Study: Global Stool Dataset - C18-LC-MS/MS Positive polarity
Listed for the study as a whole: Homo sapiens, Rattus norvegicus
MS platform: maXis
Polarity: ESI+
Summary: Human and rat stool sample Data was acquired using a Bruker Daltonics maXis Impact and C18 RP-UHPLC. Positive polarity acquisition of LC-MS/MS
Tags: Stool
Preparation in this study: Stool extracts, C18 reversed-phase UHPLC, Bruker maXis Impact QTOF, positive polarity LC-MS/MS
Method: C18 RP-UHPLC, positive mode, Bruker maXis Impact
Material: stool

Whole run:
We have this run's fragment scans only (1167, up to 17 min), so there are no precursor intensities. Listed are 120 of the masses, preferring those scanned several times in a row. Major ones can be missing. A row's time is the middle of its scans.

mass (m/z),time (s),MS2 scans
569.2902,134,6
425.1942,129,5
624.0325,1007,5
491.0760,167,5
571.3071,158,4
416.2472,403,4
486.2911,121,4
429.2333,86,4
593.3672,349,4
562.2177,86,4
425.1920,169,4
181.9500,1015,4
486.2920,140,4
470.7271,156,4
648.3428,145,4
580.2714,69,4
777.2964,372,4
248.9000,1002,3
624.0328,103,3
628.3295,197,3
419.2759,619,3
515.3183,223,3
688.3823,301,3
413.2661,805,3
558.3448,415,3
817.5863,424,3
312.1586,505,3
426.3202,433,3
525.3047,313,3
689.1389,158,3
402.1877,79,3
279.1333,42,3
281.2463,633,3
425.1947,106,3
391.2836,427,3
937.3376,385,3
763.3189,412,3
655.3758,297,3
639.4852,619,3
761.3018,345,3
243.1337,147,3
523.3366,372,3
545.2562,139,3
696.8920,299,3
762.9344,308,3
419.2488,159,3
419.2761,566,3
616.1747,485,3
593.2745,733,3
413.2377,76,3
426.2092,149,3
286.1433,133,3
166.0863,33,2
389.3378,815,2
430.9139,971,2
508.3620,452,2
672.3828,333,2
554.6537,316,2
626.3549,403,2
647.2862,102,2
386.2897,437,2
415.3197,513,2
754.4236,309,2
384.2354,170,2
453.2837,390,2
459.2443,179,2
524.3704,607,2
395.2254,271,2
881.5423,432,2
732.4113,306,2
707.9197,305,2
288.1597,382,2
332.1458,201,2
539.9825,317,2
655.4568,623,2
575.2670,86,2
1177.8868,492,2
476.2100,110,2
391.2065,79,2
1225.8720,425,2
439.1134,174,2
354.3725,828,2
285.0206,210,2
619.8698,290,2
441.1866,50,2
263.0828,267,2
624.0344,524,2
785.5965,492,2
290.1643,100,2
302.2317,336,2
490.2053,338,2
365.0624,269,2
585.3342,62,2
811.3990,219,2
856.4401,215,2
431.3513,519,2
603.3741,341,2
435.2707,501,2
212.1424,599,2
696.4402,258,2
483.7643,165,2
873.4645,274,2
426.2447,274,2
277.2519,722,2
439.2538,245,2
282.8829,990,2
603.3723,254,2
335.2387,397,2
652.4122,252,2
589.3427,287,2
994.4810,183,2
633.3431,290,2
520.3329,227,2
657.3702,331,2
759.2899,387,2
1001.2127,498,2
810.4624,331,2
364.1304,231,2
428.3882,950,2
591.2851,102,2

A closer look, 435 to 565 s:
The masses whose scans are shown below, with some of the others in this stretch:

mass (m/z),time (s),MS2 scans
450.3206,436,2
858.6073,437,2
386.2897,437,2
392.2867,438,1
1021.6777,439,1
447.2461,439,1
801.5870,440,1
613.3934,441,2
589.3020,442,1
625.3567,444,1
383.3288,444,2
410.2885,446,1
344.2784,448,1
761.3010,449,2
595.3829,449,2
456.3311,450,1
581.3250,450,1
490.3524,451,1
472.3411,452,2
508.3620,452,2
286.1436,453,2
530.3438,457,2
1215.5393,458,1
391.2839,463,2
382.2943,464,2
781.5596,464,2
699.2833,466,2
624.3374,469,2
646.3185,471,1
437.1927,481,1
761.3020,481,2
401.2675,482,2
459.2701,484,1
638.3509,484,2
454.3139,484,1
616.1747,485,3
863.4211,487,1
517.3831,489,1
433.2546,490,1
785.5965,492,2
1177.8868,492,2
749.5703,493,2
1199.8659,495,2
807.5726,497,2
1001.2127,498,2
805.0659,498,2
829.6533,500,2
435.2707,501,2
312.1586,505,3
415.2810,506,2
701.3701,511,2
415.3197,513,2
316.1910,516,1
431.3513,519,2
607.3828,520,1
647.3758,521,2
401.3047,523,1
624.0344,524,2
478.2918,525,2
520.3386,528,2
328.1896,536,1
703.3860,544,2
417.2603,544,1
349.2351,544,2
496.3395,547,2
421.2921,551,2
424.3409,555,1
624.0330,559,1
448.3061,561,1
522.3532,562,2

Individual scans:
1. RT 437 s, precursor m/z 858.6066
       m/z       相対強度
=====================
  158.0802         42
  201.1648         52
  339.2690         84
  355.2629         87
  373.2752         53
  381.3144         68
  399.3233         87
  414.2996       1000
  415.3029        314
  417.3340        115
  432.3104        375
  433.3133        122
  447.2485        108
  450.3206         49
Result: Best ion formula, uncertain: C50H84NO10+. Another ion of the same compound would help confirm this.
Peak assignments: 158.0802: C7H12NO3+ | 339.2690: C24H35O+ | 355.2629: C24H35O2+ | 381.3144: C27H41O+ | 399.3233: C27H43O2+ | 414.2996: C26H40NO3+ | 417.3340: C27H45O3+ | 432.3104: C26H42NO4+ | 450.3206: C26H44NO5+

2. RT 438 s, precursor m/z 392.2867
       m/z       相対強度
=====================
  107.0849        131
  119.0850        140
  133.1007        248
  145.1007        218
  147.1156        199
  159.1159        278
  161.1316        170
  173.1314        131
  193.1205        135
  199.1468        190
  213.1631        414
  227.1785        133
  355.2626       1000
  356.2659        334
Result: Best ion formula, uncertain: C24H39O4+. Likely class: Steroids and steroid derivatives. What was isolated is the M+1 isotope of that ion.

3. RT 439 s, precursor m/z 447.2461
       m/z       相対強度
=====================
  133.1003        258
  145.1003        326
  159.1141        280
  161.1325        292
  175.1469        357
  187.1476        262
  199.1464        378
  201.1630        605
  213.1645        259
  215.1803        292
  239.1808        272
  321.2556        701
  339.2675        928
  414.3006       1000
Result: By mass alone: 161.1325 C12H17+, 145.1003 C11H13+, 133.1003 C10H13+. No confident formula. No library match.

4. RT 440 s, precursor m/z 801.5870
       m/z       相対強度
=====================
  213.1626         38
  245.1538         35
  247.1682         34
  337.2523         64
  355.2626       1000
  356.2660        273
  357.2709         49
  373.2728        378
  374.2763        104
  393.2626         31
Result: Best ion formula, uncertain: C48H81O9+. Another ion of the same compound would help confirm this.
Peak assignments: 337.2523: C24H33O+ | 355.2626: C24H35O2+ | 373.2728: C24H37O3+

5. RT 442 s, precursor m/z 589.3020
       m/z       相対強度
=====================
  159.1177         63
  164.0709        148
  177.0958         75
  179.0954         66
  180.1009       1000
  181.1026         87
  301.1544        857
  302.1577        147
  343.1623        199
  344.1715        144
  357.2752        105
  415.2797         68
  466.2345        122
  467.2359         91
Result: Likely formula C33H40N4O6 ([M+H]+, ion C33H41N4O6+). Likely class: Tetrapyrroles and derivatives.
Ranked candidates for C33H40N4O6 [M+H]+: C=CC1=C(C)C(Cc2[nH]c(Cc3[nH]c(CC4NC(=O)C(C)=C4C=C)c(C)c3CCC(=O)O)c(CCC(=O)O)c2C)NC1=O: 0.22 | CCC1=C(C)C(=O)NC1=Cc1[nH]c(Cc2[nH]c(C=C3NC(=O)C(C)=C3CC)c(C)c2CCC(=O)O)c(CCC(=O)O)c1C: 0.03 | C=CC1=C(C)C(Cc2[nH]c(Cc3[nH]c(CC4NC(=O)C(C=C)=C4C)c(C)c3CCC(=O)O)c(CCC(=O)O)c2C)NC1=O (in silico): 0.03 | not listed: 0.72
Peak assignments: 164.0709: C9H10NO2+ | 180.1009: C10H14NO2+ | 301.1544: C17H21N2O3+ | 343.1623: C14H23N4O6+ | 344.1715: C19H24N2O4+•

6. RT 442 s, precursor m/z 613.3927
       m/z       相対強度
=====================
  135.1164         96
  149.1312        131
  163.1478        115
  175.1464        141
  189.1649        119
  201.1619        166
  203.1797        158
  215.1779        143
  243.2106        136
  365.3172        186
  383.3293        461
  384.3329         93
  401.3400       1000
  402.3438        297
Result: Likely formula C33H56O10 ([M+H]+, ion C33H57O10+). Likely class: Steroids and steroid derivatives.
Peak assignments: 135.1164: C10H15+ | 149.1312: C11H17+ | 163.1478: C12H19+ | 203.1797: C15H23+ | 215.1779: C16H23+ | 243.2106: C18H27+ | 383.3293: C27H43O+ | 401.3400: C27H45O2+

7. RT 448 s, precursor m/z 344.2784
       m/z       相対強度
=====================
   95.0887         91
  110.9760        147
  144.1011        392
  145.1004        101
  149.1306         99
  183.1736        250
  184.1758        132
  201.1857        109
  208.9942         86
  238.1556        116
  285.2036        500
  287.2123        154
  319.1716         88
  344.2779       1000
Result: Composition C19H38NO4+; not identified further.

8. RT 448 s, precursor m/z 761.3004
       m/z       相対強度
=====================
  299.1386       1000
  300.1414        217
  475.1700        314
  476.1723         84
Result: [M+H]+ of C39H44N4O12; a weak lead is Bilirubin glucuronide, C=CC1=C(C)C(=Cc2[nH]c(Cc3[nH]c(C=C4NC(=O)C(C)=C4C=C)c(C)c3CCC(=O)O)c(CCC(=O)OC3OC(C(=O)O)C(O)C(O)C3O)c2C)NC1=O or something close to it. Likely class: Tetrapyrroles and derivatives.
Ranked candidates for C39H44N4O12 [M+H]+: Bilirubin glucuronide, C=CC1=C(C)C(=Cc2[nH]c(Cc3[nH]c(C=C4NC(=O)C(C)=C4C=C)c(C)c3CCC(=O)O)c(CCC(=O)OC3OC(C(=O)O)C(O)C(O)C3O)c2C)NC1=O: 0.23 | mono(glucosyluronic acid)bilirubin, C=CC1=C(C)C(=Cc2[nH]c(Cc3[nH]c(C=C4NC(=O)C(C)=C4C=C)c(C)c3CCC(=O)OC3OC(C(=O)O)C(O)C(O)C3O)c(CCC(=O)O)c2C)NC1=O: 0.21 | C=CC1=C(C)C(=Cc2[nH]c(Cc3[nH]c(C=C4NC(=O)C(C)=C4C=C)c(C)c3CCC(=O)O)c(CCC(=O)OC3C(O)C(O)OC(C(=O)O)C3O)c2C)NC1=O: 0.03 | C=CC1=C(C)C(=Cc2[nH]c(Cc3[nH]c(C=C4NC(=O)C(C)=C4C=C)c(C)c3CCC(=O)O)c(CCC(=O)OC3C(O)OC(C(=O)O)C(O)C3O)c2C)NC1=O: 0.03 | not listed: 0.50
Peak assignments: 299.1386: C17H19N2O3+ | 475.1700: C23H27N2O9+

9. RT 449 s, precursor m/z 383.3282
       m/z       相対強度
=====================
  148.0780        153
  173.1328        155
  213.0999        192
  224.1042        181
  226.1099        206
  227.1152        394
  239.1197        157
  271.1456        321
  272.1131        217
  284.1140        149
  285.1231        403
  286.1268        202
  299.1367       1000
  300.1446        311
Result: Best ion formula, uncertain: C27H43O+. This scan alone may not settle the call. Much of the strong signal is not assigned to this ion.

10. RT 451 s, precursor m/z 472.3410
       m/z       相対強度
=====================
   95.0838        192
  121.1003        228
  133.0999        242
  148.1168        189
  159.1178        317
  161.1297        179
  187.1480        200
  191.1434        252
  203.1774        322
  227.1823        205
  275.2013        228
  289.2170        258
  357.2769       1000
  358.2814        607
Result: Best ion formula, uncertain: C29H46NO4+.

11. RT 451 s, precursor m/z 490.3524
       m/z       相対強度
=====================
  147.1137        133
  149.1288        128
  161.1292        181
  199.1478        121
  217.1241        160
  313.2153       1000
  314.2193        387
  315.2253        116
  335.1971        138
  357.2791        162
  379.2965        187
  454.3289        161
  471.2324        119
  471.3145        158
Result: Best ion formula, uncertain: C29H48NO5+.

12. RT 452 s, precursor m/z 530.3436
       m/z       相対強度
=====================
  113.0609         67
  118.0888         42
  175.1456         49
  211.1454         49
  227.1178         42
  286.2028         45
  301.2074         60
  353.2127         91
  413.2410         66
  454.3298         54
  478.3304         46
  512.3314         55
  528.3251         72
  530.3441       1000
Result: Best ion formula, uncertain: C29H49NNaO6+. This scan alone may not settle the call.

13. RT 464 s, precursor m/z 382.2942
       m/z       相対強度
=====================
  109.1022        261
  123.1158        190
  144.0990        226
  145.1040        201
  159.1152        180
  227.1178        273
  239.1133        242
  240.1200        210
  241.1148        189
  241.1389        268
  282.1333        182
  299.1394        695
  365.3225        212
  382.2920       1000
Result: Best ion formula, uncertain: C22H40NO4+. This scan alone may not settle the call. Much of the strong signal is not assigned to this ion.

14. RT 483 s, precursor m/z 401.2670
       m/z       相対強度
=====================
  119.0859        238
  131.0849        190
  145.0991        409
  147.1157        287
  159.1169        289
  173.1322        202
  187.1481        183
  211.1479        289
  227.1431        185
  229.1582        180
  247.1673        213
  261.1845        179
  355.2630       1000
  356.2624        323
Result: Likely formula C25H40O6 ([M+H-2H2O]+, ion C25H37O4+). Likely class: Steroids and steroid derivatives.
Ranked candidates for C25H40O6 [M+H-2H2O]+: CC(CCC(=O)O)C1CCC2C3C(O)CC4CC(OC=O)CCC4(C)C3CC(O)C12C (in silico): 0.13 | not listed: 0.87
Peak assignments: 119.0859: C9H11+ | 131.0849: C10H11+ | 147.1157: C11H15+ | 159.1169: C12H15+ | 173.1322: C13H17+ | 187.1481: C14H19+ | 211.1479: C16H19+ | 227.1431: C16H19O+ | 229.1582: C16H21O+ | 261.1845: C17H25O2+ | 355.2630: C24H35O2+

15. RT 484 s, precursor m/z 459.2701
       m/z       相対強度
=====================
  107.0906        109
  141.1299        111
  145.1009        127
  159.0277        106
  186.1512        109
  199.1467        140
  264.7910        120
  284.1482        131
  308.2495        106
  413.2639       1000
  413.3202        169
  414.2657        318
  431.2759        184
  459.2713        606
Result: Best ion formula, uncertain: C25H40NaO6+.
Peak assignments: 145.1009: C11H13+ | 159.0277: C6H7O5+ | 199.1467: C15H19+ | 308.2495: C23H32+• | 413.2639: C24H38NaO4+ | 431.2759: C24H40NaO5+ | 459.2713: precursor

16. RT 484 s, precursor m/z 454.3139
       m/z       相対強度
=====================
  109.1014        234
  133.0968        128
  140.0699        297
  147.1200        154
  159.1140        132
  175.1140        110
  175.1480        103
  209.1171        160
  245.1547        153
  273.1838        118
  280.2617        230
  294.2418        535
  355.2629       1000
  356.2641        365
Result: Comes out with scan 14, and the two masses fit one molecule, C25H40O6, as [M+H-2H2O]+ there and [M+NH4]+ here. Without that clue: By mass alone: 133.0968 C5H13N2O2+, 109.1014 C8H13+. No confident formula. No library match.

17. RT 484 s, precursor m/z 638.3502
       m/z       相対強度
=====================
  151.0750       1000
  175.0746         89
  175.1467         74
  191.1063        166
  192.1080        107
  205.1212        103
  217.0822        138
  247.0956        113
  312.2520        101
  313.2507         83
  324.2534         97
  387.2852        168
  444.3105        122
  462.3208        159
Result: Likely formula C33H51NO11 ([M+H]+, ion C33H52NO11+).
Peak assignments: 151.0750: C9H11O2+ | 175.0746: C11H11O2+ | 191.1063: C12H15O2+ | 205.1212: C13H17O2+ | 247.0956: C14H15O4+ | 312.2520: C18H34NO3+ | 313.2507: C22H33O+ | 324.2534: C19H34NO3+ | 444.3105: C27H42NO4+ | 462.3208: C27H44NO5+

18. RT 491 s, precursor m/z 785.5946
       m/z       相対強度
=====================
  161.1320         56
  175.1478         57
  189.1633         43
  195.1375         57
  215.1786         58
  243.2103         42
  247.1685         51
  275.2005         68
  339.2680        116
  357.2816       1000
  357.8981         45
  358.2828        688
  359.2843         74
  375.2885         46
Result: Composition C48H81O8+; not identified further.

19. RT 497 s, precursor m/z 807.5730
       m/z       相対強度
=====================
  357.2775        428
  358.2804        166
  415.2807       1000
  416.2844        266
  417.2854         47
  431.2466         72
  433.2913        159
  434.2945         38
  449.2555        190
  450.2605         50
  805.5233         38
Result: Composition C48H80NaO8+; not identified further. Likely class: Steroids and steroid derivatives.
Peak assignments: 415.2807: C24H40NaO4+ | 433.2913: C24H42NaO5+

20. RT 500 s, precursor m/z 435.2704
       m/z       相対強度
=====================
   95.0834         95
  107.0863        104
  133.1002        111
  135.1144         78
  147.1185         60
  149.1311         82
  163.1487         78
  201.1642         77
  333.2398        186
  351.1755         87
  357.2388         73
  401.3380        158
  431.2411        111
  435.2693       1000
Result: By mass alone: 163.1487 C12H19+, 133.1002 C10H13+. No confident formula. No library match.

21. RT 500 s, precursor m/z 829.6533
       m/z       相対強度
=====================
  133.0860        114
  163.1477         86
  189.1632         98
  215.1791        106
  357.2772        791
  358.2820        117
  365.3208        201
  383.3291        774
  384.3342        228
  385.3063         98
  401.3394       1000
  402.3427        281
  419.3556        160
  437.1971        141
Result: By mass alone: 163.1477 C12H19+, 133.0860 C6H13O3+. No confident formula. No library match.

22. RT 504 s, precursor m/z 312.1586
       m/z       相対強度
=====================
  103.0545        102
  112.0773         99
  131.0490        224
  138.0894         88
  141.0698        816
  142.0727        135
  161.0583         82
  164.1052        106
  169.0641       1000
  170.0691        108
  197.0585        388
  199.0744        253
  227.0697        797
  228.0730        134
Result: Composition C19H22NO3+; not identified further. Likely class: Benzodioxoles.
Peak assignments: 103.0545: C8H7+ | 131.0490: C9H7O+ | 141.0698: C11H9+ | 169.0641: C12H9O+ | 197.0585: C13H9O2+ | 199.0744: C13H11O2+ | 227.0697: C14H11O3+

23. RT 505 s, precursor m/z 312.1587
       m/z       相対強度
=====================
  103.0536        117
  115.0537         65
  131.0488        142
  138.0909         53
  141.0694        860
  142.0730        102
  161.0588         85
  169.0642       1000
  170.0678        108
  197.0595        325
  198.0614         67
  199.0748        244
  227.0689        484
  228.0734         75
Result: Composition C19H22NO3+; not identified further. Likely class: Benzodioxoles.
Peak assignments: 103.0536: C8H7+ | 115.0537: C9H7+ | 131.0488: C9H7O+ | 138.0909: C8H12NO+ | 141.0694: C11H9+ | 161.0588: C10H9O2+ | 169.0642: C12H9O+ | 197.0595: C13H9O2+ | 199.0748: C13H11O2+ | 227.0689: C14H11O3+

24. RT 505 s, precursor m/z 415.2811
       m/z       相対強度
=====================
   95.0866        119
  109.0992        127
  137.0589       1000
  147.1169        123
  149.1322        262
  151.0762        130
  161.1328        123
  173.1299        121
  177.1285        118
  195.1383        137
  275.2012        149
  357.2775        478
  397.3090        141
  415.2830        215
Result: Composition C24H40NaO4+; not identified further. Likely class: Steroids and steroid derivatives.
Ranked candidates for C24H40O4 [M+Na]+: Deoxycholic acid, CC(CCC(=O)O)C1CCC2C3CCC4CC(O)CCC4(C)C3CC(O)C12C: 0.10 | ChenoDeoxyCholic acid, CC(CCC(=O)O)C1CCC2C3C(O)CC4CC(O)CCC4(C)C3CCC12C: 0.06 | Hyodeoxycholic acid, CC(CCC(=O)O)C1CCC2C3CC(O)C4CC(O)CCC4(C)C3CCC12C: 0.05 | not listed: 0.79
Peak assignments: 137.0589: C8H9O2+ | 147.1169: C11H15+ | 149.1322: C11H17+ | 161.1328: C12H17+ | 195.1383: C12H19O2+ | 275.2012: C18H27O2+ | 415.2830: precursor

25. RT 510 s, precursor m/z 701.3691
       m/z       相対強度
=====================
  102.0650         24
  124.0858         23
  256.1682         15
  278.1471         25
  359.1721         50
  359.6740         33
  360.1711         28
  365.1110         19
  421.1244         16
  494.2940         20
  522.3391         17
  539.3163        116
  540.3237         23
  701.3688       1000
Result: Neutral losses: C6H10O5 to 539.3163. By mass alone: 124.0858 C6H10N3+. No confident formula. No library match.

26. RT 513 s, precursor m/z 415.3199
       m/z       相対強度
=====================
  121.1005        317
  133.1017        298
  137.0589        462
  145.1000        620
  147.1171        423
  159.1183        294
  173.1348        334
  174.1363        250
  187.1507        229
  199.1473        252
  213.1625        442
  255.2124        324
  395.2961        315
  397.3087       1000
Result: Composition C27H43O3+; not identified further. Likely class: Steroids and steroid derivatives.
Peak assignments: 121.1005: C9H13+ | 133.1017: C10H13+ | 137.0589: C8H9O2+ | 145.1000: C11H13+ | 147.1171: C11H15+ | 199.1473: C15H19+ | 213.1625: C16H21+ | 397.3087: C27H41O2+

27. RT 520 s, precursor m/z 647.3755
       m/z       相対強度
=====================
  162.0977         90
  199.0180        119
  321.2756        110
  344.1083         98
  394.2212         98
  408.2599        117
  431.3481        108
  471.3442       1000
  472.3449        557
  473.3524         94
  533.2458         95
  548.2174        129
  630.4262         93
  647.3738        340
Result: Best ion formula, uncertain: C34H56NaO10+.
Peak assignments: 321.2756: C19H38NaO2+ | 431.3481: C26H48NaO3+ | 471.3442: C28H48NaO4+ | 647.3738: precursor

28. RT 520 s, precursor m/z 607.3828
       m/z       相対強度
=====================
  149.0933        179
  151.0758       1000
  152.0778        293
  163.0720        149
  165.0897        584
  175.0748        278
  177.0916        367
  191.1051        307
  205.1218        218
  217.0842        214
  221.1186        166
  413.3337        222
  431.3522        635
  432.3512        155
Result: Neutral losses: C6H8O6 to 431.3522. By mass alone: 151.0758 C9H11O2+. No confident formula. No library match.

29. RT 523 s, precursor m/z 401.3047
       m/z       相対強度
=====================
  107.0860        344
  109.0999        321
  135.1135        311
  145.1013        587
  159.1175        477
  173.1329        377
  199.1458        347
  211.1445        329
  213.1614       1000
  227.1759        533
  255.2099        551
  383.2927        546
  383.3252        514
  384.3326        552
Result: Composition C26H41O3+; not identified further. This scan alone may not settle the call.

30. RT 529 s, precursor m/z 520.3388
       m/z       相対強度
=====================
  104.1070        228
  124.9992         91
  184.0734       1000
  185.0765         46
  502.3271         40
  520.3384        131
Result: [M+H]+ of LPC 18:2, C26H50NO7P (rule-based lipid annotation). Double-bond position and branching are not determined.
Peak assignments: 104.1070: C5H14NO+ | 124.9992: C2H6O4P+ | 184.0734: C5H15NO4P+ | 520.3384: precursor

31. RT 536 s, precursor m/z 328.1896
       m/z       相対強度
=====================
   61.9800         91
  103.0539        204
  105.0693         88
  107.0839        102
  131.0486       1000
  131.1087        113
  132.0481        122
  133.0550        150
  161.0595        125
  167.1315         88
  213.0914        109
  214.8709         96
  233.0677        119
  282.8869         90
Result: Best ion formula, uncertain: C20H26NO3+.
Peak assignments: 103.0539: C8H7+ | 105.0693: C8H9+ | 131.0486: C9H7O+ | 161.0595: C10H9O2+ | 213.0914: C14H13O2+

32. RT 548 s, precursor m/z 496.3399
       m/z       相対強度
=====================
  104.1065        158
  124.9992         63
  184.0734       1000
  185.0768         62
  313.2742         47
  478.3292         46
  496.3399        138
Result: [M+H]+ of LPC 16:0, C24H50NO7P (rule-based lipid annotation). Branching and the place of the chain on the backbone are not determined.
Peak assignments: 104.1065: C5H14NO+ | 124.9992: C2H6O4P+ | 184.0734: C5H15NO4P+ | 313.2742: C19H37O3+ | 478.3292: C24H49NO6P+ | 496.3399: precursor

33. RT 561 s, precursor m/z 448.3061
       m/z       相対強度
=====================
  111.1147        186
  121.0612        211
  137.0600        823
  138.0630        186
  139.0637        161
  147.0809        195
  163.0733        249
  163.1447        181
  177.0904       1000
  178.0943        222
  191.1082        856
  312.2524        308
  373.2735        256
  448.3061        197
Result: Best ion formula, uncertain: C26H42NO5+.

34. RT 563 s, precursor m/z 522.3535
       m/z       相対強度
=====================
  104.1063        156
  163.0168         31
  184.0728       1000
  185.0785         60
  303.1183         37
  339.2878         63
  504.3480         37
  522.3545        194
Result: lysophosphatidylcholine; LPC 18:1; C26H52NO7P; [M+H]+.
Peak assignments: 104.1063: C5H14NO+ | 184.0728: C5H15NO4P+ | 339.2878: C21H39O3+ | 522.3545: precursor

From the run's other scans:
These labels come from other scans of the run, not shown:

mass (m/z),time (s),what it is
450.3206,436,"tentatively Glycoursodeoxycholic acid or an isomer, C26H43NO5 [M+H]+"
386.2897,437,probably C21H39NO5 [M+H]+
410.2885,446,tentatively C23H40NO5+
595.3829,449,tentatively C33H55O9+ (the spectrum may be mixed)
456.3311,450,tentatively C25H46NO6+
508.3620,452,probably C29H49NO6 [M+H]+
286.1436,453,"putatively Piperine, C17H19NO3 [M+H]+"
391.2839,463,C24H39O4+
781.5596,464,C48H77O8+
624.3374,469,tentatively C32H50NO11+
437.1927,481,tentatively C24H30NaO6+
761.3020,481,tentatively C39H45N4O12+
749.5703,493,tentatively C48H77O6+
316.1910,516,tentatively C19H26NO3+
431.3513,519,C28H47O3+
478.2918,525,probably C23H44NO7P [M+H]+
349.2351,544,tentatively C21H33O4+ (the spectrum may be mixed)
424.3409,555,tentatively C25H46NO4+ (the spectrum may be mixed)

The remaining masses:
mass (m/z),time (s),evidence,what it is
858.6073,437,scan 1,tentatively C50H84NO10+
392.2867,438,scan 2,perhaps an isotope peak of C24H39O4+
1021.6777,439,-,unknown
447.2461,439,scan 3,unknown
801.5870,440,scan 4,tentatively C48H81O9+
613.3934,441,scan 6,probably C33H56O10 [M+H]+
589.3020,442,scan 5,probably C33H40N4O6 [M+H]+
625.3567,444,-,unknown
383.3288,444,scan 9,tentatively C27H43O+ (the spectrum may be mixed)
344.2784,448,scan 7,probably C19H38NO4+
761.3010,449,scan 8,"tentatively Bilirubin glucuronide or an isomer, C39H44N4O12 [M+H]+"
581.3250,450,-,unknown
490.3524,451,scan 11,tentatively C29H48NO5+
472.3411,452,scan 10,tentatively C29H46NO4+
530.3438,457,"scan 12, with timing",probably [M+Na]+ of the molecule that gives 508.3620 (C29H49NO6)
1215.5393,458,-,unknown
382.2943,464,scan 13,tentatively C22H40NO4+ (the spectrum may be mixed)
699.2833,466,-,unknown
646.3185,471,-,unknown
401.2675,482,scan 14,probably C25H40O6 [M+H-2H2O]+
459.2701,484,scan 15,tentatively C25H40NaO6+
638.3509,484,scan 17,probably C33H51NO11 [M+H]+
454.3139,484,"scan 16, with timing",probably [M+NH4]+ of the molecule that gives 401.2675 (C25H40O6)
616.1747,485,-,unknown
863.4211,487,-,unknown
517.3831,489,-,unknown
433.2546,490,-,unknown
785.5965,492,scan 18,probably C48H81O8+
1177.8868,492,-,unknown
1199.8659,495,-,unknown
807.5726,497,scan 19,C48H80NaO8+
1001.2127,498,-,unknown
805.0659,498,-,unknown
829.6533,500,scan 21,unknown
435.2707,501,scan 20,unknown
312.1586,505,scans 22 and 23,C19H22NO3+
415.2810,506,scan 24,C24H40NaO4+
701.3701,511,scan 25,unknown
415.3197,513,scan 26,C27H43O3+
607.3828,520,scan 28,unknown
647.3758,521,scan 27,tentatively C34H56NaO10+
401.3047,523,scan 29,probably C26H41O3+
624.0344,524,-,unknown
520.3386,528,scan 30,"LPC 18:2, C26H50NO7P [M+H]+"
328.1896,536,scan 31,tentatively C20H26NO3+
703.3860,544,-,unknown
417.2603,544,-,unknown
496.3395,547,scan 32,"LPC 16:0, C24H50NO7P [M+H]+"
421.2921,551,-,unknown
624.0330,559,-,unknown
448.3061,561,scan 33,tentatively C26H42NO5+
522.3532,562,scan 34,"LPC 18:1, C26H52NO7P [M+H]+"

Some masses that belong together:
- At 452 s, 2 masses probably come from one molecule, C29H49NO6: 508.3620 [M+H]+ and 530.3438 [M+Na]+.
- At 482 s, 2 masses probably come from one molecule, C25H40O6: 401.2675 [M+H-2H2O]+ and 454.3139 [M+NH4]+.